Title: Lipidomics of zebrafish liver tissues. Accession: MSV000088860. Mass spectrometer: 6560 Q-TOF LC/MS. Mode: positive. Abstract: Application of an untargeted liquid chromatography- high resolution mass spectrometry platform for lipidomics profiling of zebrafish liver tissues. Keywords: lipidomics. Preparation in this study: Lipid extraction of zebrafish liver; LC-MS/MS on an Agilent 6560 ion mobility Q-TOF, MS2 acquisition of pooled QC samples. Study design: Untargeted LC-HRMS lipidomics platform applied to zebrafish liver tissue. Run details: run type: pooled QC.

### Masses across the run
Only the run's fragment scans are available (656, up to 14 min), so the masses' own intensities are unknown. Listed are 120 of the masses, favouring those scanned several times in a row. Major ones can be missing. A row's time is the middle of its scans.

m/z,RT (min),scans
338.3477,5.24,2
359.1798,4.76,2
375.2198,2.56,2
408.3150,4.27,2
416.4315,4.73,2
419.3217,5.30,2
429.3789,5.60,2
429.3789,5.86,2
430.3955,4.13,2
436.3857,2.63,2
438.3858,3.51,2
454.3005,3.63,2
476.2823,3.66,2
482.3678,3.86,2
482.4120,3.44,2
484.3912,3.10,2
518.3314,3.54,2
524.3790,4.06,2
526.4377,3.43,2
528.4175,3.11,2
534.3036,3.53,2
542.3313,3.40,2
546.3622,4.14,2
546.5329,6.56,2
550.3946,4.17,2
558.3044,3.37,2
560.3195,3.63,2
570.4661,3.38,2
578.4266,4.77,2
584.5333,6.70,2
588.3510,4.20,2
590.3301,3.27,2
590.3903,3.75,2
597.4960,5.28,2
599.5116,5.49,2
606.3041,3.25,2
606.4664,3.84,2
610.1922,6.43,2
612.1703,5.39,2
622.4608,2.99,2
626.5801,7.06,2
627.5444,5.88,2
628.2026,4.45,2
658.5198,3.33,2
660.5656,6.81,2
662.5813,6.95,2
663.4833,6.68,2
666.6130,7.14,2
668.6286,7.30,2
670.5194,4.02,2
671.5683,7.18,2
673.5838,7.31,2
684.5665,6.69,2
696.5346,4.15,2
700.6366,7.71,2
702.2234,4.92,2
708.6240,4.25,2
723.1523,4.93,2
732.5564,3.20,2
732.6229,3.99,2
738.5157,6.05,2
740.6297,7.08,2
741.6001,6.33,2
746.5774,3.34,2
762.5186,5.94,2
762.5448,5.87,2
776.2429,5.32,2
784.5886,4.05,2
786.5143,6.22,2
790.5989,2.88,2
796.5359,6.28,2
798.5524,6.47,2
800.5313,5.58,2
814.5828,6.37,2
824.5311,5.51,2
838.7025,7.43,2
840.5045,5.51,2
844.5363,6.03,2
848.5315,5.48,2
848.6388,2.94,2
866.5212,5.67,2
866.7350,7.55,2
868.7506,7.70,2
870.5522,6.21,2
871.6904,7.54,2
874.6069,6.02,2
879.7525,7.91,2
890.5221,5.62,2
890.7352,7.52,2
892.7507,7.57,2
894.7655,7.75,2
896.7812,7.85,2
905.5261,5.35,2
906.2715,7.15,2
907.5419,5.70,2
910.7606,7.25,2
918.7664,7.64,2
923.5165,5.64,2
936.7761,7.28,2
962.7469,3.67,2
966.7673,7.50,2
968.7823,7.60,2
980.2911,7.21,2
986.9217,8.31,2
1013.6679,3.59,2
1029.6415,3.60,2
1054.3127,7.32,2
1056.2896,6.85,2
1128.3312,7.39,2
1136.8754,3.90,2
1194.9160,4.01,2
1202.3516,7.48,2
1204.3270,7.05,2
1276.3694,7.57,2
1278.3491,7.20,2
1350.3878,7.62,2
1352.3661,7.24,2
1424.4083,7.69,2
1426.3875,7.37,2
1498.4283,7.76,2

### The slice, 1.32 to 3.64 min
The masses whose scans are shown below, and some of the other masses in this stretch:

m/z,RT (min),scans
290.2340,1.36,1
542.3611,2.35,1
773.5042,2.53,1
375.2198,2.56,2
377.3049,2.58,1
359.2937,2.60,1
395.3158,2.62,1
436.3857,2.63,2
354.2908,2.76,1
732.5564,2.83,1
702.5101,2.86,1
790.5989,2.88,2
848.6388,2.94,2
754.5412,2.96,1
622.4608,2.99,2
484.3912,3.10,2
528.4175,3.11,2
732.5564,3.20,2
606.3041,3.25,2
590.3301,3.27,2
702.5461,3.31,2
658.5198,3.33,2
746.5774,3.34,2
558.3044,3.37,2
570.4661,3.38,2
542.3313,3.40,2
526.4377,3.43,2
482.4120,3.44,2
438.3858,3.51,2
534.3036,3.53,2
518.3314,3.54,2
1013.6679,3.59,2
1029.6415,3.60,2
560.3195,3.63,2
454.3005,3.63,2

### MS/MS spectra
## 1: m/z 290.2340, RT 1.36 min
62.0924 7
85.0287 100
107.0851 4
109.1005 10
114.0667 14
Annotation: Candidate ion formulas, none certain: C15H32NO4+, score 0.68. Under C15H32NO4+: peaks explained: 109.1005 C8H13+, 107.0851 C8H11+, 85.0287 C4H5O2+.

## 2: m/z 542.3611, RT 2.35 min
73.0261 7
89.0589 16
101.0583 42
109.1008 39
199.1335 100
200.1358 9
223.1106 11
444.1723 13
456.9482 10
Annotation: Ion formula probably C25H52NO11+.
Peak assignments:
  223.1106 = C16H15O+
  199.1335 = C11H19O3+
  109.1008 = C8H13+
  89.0589 = C4H9O2+

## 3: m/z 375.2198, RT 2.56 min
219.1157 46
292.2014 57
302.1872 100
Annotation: Ion formula probably C22H31O5+.
Peak assignments:
  302.1872 = C19H26O3+•
  292.2014 = C18H28O3+•

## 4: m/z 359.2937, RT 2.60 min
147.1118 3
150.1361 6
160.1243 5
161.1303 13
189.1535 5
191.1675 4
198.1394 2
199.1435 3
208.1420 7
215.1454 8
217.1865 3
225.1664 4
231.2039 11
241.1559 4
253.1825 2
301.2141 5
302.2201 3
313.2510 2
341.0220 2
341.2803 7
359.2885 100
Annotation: Precursor loses H2O to 341.2803. By mass alone: 147.1118 C6H15N2O2+.

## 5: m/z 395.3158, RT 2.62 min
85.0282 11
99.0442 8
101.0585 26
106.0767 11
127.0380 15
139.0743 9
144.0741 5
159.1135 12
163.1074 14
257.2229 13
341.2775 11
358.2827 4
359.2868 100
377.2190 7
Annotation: By mass alone: 163.1074 C6H15N2O3+, 85.0282 C4H5O2+.

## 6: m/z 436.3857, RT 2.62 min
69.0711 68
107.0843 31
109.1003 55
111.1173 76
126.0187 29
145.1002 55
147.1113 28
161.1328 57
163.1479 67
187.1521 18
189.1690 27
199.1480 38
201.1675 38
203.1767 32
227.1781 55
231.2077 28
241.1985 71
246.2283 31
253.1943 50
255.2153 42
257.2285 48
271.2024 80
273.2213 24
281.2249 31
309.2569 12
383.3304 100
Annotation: By mass alone: 163.1479 C12H19+, 161.1328 C12H17+, 126.0187 C5H4NO3+, 111.1173 C8H15+, 109.1003 C8H13+.

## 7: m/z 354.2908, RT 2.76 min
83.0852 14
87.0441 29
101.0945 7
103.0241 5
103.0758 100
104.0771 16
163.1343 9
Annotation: Ion formula probably C17H40NO6+. Likely class: Organooxygen compounds.
Peak assignments:
  103.0758 = C5H11O2+
  87.0441 = C4H7O2+
  83.0852 = C6H11+
Ranked candidates for C17H36O6 [M+NH4]+:
  0.45 CCCCOCCOCCOCOCCOCCOCCCC
  0.03 CC(C)COCCOCCOCOCCOCCOCC(C)C
  0.52 none of these

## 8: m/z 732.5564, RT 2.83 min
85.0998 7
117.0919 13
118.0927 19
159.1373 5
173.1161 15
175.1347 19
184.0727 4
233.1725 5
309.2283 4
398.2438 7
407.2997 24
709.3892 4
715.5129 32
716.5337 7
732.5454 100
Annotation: Ion formula probably C36H78NO13+. A better scan would help confirm this.

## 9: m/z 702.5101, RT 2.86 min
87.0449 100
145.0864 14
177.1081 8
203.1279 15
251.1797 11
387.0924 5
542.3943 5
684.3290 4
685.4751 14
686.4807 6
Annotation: Precursor loses NH3 to 685.4751. By mass alone: 145.0864 C7H13O3+, 87.0449 C4H7O2+.

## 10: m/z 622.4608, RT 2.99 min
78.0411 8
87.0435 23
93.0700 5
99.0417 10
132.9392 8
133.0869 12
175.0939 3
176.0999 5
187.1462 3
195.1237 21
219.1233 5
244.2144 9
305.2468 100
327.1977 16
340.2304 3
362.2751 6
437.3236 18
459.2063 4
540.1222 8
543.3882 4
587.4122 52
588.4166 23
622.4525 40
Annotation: By mass alone: 93.0700 C7H9+, 87.0435 C4H7O2+.

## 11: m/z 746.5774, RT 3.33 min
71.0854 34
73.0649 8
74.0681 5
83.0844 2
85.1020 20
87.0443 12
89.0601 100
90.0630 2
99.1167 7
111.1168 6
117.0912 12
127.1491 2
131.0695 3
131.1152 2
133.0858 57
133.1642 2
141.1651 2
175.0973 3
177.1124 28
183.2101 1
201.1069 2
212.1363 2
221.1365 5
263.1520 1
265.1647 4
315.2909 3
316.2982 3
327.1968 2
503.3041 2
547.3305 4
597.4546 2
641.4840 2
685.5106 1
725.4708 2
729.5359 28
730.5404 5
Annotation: By mass alone: 117.0912 C6H13O2+, 111.1168 C8H15+, 99.1167 C7H15+, 89.0601 C4H9O2+, 87.0443 C4H7O2+, 85.1020 C6H13+, 71.0854 C5H11+.

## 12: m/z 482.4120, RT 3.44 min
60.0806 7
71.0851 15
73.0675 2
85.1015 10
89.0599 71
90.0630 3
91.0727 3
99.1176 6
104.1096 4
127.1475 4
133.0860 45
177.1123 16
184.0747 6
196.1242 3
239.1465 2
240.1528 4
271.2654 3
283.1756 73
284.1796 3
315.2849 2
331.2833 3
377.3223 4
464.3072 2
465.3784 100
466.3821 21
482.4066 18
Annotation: Likely formula C25H52O7 ([M+NH4]+, ion C25H56NO7+). Likely class: Organooxygen compounds.
Peak assignments:
  482.4066 = C25H56NO7+ (precursor)
  465.3784 = C25H53O7+
  283.1756 = C12H27O7+
  99.1176 = C7H15+
  85.1015 = C6H13+
  71.0851 = C5H11+
Ranked candidates for C25H52O7 [M+NH4]+:
  0.33 CCCCCCCCCCCCCOCCOCCOCCOCCOCCOCCO
  0.15 CC(C)CCCCCCCCCCOCCOCCOCCOCCOCCOCCO
  0.52 none of these

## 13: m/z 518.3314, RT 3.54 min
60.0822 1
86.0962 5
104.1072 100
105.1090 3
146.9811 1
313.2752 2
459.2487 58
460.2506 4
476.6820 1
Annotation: By mass alone: 104.1072 C5H14NO+. Candidate ion formulas, none certain: C26H49NO7P+, score 0.14.

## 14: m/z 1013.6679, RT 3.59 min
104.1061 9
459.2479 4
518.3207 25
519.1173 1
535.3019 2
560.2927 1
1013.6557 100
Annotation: Composition C48H100N2NaO14P2+; not identified further. A better scan would help confirm this.
Peak assignments:
  1013.6557 = C48H100N2NaO14P2+ (precursor)
  104.1061 = C5H14NO+

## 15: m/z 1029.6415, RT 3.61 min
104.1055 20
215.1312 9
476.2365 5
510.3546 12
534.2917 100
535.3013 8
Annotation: Ion formula probably C48H100KN2O14P2+. This ion alone may not settle the call.

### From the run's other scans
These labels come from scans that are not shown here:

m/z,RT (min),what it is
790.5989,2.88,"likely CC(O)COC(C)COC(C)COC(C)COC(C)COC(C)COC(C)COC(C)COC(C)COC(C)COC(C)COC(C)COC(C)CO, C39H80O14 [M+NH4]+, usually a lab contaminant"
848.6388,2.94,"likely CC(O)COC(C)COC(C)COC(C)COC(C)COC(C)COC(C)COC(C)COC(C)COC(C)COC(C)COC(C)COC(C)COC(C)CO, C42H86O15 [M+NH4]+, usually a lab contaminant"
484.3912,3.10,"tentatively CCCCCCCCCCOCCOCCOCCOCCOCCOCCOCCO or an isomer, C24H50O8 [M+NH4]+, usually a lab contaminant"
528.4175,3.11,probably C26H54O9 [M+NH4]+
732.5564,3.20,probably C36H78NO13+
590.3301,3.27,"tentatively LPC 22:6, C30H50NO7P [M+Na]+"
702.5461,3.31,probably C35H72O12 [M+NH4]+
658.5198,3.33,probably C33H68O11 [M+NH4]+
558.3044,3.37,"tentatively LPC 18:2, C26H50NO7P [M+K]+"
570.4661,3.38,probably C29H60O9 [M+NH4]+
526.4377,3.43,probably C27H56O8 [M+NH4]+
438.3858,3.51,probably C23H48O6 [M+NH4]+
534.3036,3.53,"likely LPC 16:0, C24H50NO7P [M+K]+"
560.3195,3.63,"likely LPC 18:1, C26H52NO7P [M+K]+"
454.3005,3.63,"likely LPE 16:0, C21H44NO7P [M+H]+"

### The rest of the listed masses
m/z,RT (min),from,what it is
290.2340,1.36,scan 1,not assigned
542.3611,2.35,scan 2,tentatively C25H52NO11+
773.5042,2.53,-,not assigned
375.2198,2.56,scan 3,tentatively C22H31O5+
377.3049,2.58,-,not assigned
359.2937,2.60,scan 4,not assigned
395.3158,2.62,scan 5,not assigned
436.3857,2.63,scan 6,not assigned
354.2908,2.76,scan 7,tentatively C17H40NO6+
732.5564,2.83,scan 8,tentatively C36H78NO13+
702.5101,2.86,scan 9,not assigned
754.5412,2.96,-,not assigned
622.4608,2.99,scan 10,not assigned
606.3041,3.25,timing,probably [M+K]+ of the molecule that gives 590.3301 (tentatively LPC 22:6)
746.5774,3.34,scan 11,not assigned
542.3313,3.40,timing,probably [M+Na]+ of the molecule that gives 558.3044 (tentatively LPC 18:2)
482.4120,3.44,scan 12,probably C25H52O7 [M+NH4]+
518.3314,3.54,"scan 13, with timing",probably [M+Na]+ of the molecule that gives 534.3036 (likely LPC 16:0)
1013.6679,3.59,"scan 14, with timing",probably [2M+Na]+ of the molecule that gives 534.3036 (likely LPC 16:0)
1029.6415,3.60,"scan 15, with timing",probably [2M+K]+ of the molecule that gives 534.3036 (likely LPC 16:0)

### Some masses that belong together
- At 3.27 min, 2 masses probably come from one molecule, tentatively LPC 22:6 (C30H50NO7P): 590.3301 [M+Na]+ and 606.3041 [M+K]+.
- At 3.37 min, 2 masses probably come from one molecule, tentatively LPC 18:2 (C26H50NO7P): 558.3044 [M+K]+ and 542.3313 [M+Na]+.
- At 3.53 min, 4 masses probably come from one molecule, likely LPC 16:0 (C24H50NO7P): 534.3036 [M+K]+, 518.3314 [M+Na]+, 1013.6679 [2M+Na]+ and 1029.6415 [2M+K]+.